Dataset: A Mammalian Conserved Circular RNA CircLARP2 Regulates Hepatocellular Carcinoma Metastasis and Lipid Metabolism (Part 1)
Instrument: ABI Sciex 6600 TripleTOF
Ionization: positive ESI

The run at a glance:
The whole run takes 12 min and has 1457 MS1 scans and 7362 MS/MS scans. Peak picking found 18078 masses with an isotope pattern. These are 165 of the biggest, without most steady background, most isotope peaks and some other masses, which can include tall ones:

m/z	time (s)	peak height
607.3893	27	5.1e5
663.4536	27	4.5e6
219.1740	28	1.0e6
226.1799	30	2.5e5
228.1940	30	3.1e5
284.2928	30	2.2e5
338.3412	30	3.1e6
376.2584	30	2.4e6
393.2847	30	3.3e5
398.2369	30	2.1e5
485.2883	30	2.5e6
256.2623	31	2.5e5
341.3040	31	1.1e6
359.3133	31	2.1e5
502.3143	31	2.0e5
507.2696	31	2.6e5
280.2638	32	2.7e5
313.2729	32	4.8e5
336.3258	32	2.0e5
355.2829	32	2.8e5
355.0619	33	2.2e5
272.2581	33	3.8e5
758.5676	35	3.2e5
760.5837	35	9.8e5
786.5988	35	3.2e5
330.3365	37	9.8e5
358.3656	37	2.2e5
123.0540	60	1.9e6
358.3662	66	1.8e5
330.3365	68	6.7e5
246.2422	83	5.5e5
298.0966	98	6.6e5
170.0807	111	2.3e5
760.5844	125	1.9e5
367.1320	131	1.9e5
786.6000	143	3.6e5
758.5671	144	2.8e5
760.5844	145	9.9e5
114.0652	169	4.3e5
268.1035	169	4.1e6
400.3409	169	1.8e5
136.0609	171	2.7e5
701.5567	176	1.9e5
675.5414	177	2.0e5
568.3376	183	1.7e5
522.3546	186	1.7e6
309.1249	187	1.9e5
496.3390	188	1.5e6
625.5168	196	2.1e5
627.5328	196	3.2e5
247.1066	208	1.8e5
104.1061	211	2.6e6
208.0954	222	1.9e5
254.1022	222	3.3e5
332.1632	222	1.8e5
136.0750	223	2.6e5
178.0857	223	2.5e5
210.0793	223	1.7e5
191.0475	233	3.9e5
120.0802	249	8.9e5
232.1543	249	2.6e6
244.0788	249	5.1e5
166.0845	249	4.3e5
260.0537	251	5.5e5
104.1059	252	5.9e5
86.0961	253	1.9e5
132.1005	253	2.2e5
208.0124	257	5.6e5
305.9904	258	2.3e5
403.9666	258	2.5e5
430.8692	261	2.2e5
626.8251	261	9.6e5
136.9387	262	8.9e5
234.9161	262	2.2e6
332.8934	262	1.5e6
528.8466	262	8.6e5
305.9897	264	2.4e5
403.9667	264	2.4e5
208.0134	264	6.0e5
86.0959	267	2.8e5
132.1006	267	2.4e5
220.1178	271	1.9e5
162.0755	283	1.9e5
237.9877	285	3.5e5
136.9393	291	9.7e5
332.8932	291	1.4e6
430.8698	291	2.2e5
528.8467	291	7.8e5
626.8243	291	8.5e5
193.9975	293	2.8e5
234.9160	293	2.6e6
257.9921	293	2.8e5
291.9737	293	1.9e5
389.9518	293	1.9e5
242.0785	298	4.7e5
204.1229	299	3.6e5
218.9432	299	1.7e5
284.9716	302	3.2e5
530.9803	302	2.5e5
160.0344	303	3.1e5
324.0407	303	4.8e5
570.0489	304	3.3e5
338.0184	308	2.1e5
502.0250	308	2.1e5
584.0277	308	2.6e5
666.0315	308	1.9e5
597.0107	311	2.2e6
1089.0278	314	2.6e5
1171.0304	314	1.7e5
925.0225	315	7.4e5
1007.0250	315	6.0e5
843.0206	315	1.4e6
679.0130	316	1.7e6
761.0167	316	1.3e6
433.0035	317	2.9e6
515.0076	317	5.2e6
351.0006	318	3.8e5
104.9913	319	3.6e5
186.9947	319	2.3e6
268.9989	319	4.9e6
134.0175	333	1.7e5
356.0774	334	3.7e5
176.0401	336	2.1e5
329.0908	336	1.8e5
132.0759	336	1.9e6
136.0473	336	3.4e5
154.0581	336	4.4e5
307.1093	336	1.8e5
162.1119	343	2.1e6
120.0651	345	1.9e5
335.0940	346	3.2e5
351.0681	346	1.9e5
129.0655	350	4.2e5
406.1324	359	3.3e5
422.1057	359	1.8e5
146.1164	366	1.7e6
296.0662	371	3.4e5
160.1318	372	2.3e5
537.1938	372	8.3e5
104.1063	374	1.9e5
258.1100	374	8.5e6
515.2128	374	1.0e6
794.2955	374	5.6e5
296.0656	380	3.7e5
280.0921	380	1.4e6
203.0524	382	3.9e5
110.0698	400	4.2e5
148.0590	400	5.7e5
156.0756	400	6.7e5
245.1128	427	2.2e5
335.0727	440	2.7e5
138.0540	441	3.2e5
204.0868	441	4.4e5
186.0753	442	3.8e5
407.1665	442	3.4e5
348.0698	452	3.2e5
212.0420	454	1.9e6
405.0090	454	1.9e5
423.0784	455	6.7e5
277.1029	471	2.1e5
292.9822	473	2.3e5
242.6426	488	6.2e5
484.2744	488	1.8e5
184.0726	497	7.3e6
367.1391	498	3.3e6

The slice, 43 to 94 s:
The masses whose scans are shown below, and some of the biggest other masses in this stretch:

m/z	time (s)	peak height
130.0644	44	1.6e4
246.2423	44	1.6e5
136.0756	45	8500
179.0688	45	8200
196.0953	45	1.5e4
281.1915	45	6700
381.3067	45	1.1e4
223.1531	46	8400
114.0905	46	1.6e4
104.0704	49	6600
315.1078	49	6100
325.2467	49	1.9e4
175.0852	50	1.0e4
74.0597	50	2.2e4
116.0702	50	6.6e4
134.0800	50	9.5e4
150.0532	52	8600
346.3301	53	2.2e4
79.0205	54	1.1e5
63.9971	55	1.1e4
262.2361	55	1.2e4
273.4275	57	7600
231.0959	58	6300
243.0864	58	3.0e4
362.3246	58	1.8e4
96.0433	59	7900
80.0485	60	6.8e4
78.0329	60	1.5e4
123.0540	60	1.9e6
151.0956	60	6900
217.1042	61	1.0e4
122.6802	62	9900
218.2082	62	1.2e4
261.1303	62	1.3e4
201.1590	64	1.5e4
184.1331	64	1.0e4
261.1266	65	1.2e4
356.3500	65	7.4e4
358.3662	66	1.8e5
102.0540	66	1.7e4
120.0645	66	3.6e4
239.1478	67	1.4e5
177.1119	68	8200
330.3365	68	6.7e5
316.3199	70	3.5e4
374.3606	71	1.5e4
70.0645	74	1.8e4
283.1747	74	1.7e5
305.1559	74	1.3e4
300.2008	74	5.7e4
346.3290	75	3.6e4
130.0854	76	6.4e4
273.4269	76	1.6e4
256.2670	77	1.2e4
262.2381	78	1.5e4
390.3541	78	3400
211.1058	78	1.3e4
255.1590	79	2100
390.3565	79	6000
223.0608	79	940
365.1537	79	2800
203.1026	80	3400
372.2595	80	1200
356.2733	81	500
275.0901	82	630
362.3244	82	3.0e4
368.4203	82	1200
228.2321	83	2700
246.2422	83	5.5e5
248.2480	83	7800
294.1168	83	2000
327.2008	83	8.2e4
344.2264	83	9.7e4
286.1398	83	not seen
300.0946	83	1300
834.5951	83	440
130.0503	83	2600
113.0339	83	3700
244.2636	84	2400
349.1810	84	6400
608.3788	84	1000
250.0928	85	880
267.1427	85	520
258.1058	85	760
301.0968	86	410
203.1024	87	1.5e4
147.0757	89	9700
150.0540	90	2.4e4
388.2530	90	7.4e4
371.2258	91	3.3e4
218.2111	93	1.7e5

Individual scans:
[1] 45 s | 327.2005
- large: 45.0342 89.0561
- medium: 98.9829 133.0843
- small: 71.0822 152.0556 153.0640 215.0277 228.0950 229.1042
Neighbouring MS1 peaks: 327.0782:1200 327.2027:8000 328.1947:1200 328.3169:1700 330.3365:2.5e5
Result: Ion formula probably C14H31O8+. A better scan would help confirm this. Much of the strong signal is not assigned to this ion.

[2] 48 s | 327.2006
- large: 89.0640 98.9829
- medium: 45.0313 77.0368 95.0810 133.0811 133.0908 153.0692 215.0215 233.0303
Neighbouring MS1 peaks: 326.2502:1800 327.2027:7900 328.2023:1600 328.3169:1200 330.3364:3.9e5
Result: Ion formula probably C14H31O8+. A better scan would help confirm this. Much of the strong signal is not assigned to this ion.

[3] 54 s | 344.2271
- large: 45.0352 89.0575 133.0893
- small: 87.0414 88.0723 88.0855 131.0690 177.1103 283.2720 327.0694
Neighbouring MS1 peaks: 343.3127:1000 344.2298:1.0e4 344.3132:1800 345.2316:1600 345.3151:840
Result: Ion formula C14H34NO8+; adduct and structure open. A better scan would help confirm this. Much of the strong signal is not assigned to this ion.

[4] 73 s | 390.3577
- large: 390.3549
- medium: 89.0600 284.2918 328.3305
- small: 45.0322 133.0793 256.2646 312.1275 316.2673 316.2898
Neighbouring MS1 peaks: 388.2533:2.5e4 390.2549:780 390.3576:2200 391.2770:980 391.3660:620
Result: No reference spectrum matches. Formula: undetermined. By mass alone: 89.0600 C4H9O2+, 45.0322 C2H5O+.

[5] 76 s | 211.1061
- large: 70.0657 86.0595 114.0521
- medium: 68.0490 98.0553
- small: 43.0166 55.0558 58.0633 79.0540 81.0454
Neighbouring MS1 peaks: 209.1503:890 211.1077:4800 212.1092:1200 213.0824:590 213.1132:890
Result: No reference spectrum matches. Formula: undetermined. By mass alone: 86.0595 C4H8NO+, 70.0657 C4H8N+, 43.0166 C2H3O+.

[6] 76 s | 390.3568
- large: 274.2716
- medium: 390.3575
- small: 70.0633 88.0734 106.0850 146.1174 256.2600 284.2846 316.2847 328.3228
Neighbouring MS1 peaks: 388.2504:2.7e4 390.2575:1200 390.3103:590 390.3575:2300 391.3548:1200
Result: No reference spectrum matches. Candidate ion formulas, none certain: C22H48NO4+ 0.81.

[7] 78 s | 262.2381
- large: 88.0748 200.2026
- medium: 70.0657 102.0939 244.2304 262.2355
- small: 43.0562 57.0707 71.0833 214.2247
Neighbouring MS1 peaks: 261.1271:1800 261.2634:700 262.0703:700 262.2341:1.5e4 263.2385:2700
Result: Tentatively 2-[2-(2-hydroxyethoxy)ethyl-octylamino]ethanol, CCCCCCCCN(CCO)CCOCCO (C14H31NO3, [M+H]+). Likely class: Organonitrogen compounds.
Ranked candidates for C14H31NO3 [M+H]+:
- 2-[2-(2-hydroxyethoxy)ethyl-octylamino]ethanol, CCCCCCCCN(CCO)CCOCCO (0.69)
- other (0.31)

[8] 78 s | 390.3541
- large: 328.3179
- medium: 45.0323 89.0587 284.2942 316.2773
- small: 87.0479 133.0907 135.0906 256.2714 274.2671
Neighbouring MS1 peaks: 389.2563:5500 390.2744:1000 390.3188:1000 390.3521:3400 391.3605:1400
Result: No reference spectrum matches. Candidate ion formulas, none certain: C22H48NO4+ 0.48. By mass alone: 89.0587 C4H9O2+, 45.0323 C2H5O+.

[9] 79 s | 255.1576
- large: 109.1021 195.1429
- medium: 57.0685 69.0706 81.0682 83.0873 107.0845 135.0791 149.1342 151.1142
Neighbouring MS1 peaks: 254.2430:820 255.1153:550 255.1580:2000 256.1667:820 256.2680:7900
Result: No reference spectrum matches. Formula: undetermined. By mass alone: 109.1021 C8H13+, 69.0706 C5H9+, 57.0685 C4H9+.

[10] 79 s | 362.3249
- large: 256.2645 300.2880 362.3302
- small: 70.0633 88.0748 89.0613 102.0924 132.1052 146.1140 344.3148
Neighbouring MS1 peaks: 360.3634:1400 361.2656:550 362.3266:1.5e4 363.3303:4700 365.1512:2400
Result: Tentatively CCCCCCCCCCCCN(CCOCCO)CCOCCO or a related isomer (C20H43NO4, [M+H]+). Likely class: Organonitrogen compounds.
Ranked candidates for C20H43NO4 [M+H]+:
- CCCCCCCCCCCCN(CCOCCO)CCOCCO (0.36)
- other (0.64)

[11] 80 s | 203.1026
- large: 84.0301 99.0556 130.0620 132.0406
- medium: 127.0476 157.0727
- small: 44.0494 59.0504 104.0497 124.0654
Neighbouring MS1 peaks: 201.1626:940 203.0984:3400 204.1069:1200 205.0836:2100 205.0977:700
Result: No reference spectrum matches. Formula: undetermined. By mass alone: 99.0556 C4H7N2O+, 59.0504 C3H7O+, 44.0494 C2H6N+.

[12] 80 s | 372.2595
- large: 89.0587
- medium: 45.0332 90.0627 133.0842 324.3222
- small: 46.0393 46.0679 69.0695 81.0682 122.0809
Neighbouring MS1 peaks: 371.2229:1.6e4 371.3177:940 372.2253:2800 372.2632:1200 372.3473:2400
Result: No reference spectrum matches. Formula: undetermined. By mass alone: 122.0809 C4H12NO3+, 89.0587 C4H9O2+, 69.0695 C5H9+, 45.0332 C2H5O+.

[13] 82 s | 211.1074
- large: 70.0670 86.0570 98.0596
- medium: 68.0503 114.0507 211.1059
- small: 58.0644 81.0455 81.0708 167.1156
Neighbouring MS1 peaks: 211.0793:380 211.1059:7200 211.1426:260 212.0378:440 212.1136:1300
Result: Ion formula C10H15N2O3+; adduct and structure open. A better scan would help confirm this. Much of the strong signal is not assigned to this ion.

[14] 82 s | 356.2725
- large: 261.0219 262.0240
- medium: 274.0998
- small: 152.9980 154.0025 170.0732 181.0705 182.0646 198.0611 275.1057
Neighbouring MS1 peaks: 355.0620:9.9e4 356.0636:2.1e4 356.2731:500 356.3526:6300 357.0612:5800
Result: Ion formula probably C18H39NNaO4+. Another ion of the same compound would help confirm this. Much of the strong signal is not assigned to this ion. The spectrum may be mixed.

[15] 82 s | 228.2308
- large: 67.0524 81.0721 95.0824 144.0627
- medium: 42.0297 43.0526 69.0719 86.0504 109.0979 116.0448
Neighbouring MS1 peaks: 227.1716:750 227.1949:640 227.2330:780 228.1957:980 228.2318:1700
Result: Ion formula probably C14H30NO+. A better scan would help confirm this. Much of the strong signal is not assigned to this ion. The spectrum may be mixed.

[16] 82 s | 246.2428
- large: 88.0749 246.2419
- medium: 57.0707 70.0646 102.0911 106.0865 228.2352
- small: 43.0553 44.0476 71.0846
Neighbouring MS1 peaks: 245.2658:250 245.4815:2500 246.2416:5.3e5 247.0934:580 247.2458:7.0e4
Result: Ion formula C14H32NO2+; adduct and structure open.

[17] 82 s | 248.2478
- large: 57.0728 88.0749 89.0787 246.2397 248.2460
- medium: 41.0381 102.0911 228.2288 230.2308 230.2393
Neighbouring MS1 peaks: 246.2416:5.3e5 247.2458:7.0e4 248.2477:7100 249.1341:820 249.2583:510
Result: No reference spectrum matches. Formula: undetermined. By mass alone: 41.0381 C3H5+.

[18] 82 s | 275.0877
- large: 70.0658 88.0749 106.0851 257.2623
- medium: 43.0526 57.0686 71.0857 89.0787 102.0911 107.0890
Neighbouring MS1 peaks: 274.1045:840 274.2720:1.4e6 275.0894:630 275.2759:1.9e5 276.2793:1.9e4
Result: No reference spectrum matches. Formula: undetermined. By mass alone: 106.0851 C4H12NO2+, 88.0749 C4H10NO+, 71.0857 C5H11+, 70.0658 C4H8N+, 57.0686 C4H9+. The spectrum may be mixed.

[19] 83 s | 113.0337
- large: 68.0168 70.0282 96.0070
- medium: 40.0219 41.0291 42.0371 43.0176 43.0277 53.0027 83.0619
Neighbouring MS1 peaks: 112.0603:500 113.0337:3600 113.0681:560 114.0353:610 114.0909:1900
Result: Uracil, C4H4N2O2, [M+H]+, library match (level 2). SMILES Oc1ccnc(O)n1 Regioisomers cannot be ruled out by MS2. Belongs to Diazines.

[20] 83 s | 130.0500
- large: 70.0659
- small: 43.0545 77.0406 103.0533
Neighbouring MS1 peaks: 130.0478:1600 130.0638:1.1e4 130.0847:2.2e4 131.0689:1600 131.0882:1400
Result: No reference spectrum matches. Formula: undetermined. By mass alone: 70.0659 C4H8N+. The spectrum may be mixed.

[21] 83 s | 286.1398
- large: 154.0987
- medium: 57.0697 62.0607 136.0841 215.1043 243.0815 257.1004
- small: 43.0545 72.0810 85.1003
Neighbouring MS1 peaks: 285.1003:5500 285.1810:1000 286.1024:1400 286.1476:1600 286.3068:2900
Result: Ion formula probably C12H20N3O5+. The call may need more than this one scan.

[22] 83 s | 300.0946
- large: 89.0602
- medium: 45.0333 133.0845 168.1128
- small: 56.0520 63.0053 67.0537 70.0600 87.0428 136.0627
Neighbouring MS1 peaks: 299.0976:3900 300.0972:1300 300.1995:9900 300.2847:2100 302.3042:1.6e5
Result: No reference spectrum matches. Formula: undetermined. By mass alone: 89.0602 C4H9O2+, 87.0428 C4H7O2+, 45.0333 C2H5O+. The spectrum may be mixed.

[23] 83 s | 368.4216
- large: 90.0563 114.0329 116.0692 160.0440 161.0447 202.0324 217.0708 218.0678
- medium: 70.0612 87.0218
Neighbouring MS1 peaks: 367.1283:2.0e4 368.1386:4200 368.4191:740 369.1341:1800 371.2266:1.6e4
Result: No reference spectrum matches. Formula: undetermined. By mass alone: 116.0692 C5H10NO2+, 90.0563 C3H8NO2+. The spectrum may be mixed.

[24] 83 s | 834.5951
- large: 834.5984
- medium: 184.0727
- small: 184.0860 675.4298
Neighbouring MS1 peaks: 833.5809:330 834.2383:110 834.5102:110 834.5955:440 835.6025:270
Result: C48H85NO8P+; most likely C48H84NO8P as [M+H]+. No structure assigned.

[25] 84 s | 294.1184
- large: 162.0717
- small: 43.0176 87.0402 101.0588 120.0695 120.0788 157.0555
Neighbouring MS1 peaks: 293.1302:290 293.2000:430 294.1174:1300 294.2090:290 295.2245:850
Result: Ion formula probably C12H16N5O4+. A better scan would help confirm this. Much of the strong signal is not assigned to this ion.

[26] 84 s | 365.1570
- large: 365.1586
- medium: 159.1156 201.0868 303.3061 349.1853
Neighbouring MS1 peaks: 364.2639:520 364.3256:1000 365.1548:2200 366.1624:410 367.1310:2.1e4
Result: This mass peaks at the same time as that of scan 3, and the two masses fit one molecule, C14H30O8, as [M+NH4]+ there and [M+K]+ here. [M+K]+ of C14H30O8, probably heptaethylene glycol, OCCOCCOCCOCCOCCOCCOCCO. Another ion of the same compound would help confirm this.

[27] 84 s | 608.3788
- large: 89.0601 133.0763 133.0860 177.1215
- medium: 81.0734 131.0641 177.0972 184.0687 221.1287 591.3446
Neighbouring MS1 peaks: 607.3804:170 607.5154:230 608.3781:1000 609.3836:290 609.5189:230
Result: [M+NH4]+ of C26H54O14, probably HO-PEG13-OH, OCCOCCOCCOCCOCCOCCOCCOCCOCCOCCOCCOCCOCCO.

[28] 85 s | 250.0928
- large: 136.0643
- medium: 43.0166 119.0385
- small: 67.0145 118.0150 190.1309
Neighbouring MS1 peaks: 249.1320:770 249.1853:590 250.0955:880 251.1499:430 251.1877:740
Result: C10H12N5O3+; most likely C10H11N5O3 as [M+H]+. No structure assigned. A better scan would help confirm this. The spectrum may be mixed.
Ranked candidates for C10H11N5O3 [M+H]+:
- Nc1ncnc2c1ncn2C1OC(CO)C=C1O (0.09)
- Nc1ncnc2c1ncn2C1C=C(O)C(CO)O1 (in silico) (0.05)
- Nc1ncnc2c1ncn2C1OC(CO)C2OC21 (0.03)
- other (0.83)

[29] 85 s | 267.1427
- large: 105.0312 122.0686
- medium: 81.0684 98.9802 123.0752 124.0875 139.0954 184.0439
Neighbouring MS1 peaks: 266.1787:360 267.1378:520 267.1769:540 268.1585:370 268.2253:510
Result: Ion formula probably C12H19N4O3+. A better scan would help confirm this.

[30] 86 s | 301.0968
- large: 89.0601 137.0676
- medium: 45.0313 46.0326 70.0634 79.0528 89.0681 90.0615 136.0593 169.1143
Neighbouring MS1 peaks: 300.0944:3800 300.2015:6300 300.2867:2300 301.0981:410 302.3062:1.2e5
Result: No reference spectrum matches. Formula: undetermined. By mass alone: 89.0601 C4H9O2+, 70.0634 C4H8N+. The spectrum may be mixed.

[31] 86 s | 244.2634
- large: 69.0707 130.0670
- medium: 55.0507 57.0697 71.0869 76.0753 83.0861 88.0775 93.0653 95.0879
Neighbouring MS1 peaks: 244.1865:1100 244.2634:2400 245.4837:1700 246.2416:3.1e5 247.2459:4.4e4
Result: Ion formula probably C15H34NO+. A better scan would help confirm this. Much of the strong signal is not assigned to this ion. The spectrum may be mixed.

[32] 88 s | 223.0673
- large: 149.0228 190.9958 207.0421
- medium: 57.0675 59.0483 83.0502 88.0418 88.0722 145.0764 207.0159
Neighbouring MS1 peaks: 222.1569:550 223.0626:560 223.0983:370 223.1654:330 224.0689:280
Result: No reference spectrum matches. Formula: undetermined. By mass alone: 59.0483 C3H7O+.

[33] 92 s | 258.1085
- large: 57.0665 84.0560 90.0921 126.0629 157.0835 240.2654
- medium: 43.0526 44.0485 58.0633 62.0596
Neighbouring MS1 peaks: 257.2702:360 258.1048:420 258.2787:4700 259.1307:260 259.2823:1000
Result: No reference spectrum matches. Formula: undetermined. By mass alone: 90.0921 C4H12NO+, 62.0596 C2H8NO+, 44.0485 C2H6N+, 43.0526 C3H7+.

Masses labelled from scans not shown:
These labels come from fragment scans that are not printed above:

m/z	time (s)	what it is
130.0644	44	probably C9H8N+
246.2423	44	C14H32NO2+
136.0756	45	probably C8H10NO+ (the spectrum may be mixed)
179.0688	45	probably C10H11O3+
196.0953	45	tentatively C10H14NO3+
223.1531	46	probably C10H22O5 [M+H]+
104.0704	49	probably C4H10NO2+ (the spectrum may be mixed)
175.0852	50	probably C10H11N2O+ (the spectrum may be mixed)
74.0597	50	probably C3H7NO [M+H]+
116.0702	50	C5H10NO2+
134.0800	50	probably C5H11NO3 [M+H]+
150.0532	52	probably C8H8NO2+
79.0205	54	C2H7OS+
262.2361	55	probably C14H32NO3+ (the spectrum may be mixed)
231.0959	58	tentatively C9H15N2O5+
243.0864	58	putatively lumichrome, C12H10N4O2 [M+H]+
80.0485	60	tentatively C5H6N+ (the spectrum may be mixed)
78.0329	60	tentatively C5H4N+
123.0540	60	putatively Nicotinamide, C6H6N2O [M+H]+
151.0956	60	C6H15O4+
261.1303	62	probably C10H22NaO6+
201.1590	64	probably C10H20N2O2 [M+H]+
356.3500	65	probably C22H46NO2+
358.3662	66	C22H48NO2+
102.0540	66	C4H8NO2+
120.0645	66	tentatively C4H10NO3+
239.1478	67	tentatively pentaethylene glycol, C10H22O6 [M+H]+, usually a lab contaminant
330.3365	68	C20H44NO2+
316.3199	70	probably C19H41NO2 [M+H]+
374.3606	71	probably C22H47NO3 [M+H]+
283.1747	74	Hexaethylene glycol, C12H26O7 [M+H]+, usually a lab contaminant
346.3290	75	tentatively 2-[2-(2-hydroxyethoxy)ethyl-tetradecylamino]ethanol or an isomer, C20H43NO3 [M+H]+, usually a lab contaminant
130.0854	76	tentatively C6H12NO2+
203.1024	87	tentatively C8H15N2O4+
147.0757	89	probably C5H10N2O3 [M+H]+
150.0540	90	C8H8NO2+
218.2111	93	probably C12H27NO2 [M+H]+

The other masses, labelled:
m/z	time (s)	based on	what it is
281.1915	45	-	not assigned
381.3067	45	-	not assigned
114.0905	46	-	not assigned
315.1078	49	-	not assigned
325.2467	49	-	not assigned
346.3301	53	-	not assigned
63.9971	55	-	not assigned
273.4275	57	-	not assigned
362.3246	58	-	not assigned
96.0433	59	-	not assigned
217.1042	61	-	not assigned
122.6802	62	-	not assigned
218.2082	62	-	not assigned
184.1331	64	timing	probably [M+H-NH3]+ of the molecule that gives 201.1590 (C10H20N2O2)
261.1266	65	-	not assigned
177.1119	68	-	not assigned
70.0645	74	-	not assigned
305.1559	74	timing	probably [M+Na]+ of the molecule that gives 283.1747 (Hexaethylene glycol), usually a lab contaminant
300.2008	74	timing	probably [M+NH4]+ of the molecule that gives 283.1747 (Hexaethylene glycol), usually a lab contaminant
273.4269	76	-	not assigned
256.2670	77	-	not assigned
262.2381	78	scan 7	tentatively 2-[2-(2-hydroxyethoxy)ethyl-octylamino]ethanol, C14H31NO3 [M+H]+, usually a lab contaminant
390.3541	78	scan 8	not assigned
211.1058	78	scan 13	probably C10H15N2O3+ (the spectrum may be mixed)
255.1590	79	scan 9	not assigned
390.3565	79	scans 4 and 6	not assigned
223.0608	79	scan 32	not assigned
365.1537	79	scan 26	likely heptaethylene glycol, C14H30O8 [M+K]+, usually a lab contaminant
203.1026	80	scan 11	not assigned
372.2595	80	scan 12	not assigned
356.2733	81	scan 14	tentatively C18H39NNaO4+ (the spectrum may be mixed)
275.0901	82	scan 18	not assigned
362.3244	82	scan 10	tentatively CCCCCCCCCCCCN(CCOCCO)CCOCCO or an isomer, C20H43NO4 [M+H]+, usually a lab contaminant
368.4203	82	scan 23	not assigned
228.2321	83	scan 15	tentatively C14H30NO+ (the spectrum may be mixed)
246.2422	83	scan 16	C14H32NO2+
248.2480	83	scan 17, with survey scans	probably an isotope peak of 246.2422
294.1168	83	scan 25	tentatively C12H16N5O4+ (the spectrum may be mixed)
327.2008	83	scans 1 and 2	tentatively C14H31O8+ (the spectrum may be mixed), in a PEG-type series, so probably a contaminant
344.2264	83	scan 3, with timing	probably [M+NH4]+ of the molecule that gives 365.1537 (likely heptaethylene glycol), usually a lab contaminant
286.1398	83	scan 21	tentatively C12H20N3O5+ (not in the survey scan, so doubtful)
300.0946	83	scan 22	not assigned
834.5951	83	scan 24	probably C48H84NO8P [M+H]+
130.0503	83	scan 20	not assigned
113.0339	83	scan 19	putatively Uracil, C4H4N2O2 [M+H]+
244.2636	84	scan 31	tentatively C15H34NO+ (the spectrum may be mixed)
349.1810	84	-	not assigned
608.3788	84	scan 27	likely HO-PEG13-OH, C26H54O14 [M+NH4]+, usually a lab contaminant
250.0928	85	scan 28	probably C10H11N5O3 [M+H]+ (the spectrum may be mixed)
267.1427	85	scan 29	tentatively C12H19N4O3+
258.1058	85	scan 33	not assigned
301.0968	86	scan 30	not assigned
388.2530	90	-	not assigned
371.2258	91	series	probably a PEG-type polymer or detergent, one of a series 44.026 Da apart in neutral mass

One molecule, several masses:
- At 64 s, 2 masses probably come from one molecule, C10H20N2O2: 201.1590 [M+H]+ and 184.1331 [M+H-NH3]+.
- At 74 s, 3 masses probably come from one molecule, Hexaethylene glycol (C12H26O7), usually a lab contaminant: 283.1747 [M+H]+, 305.1559 [M+Na]+ and 300.2008 [M+NH4]+.
- At 79 s, 2 masses probably come from one molecule, likely heptaethylene glycol (C14H30O8), usually a lab contaminant: 365.1537 [M+K]+ and 344.2264 [M+NH4]+.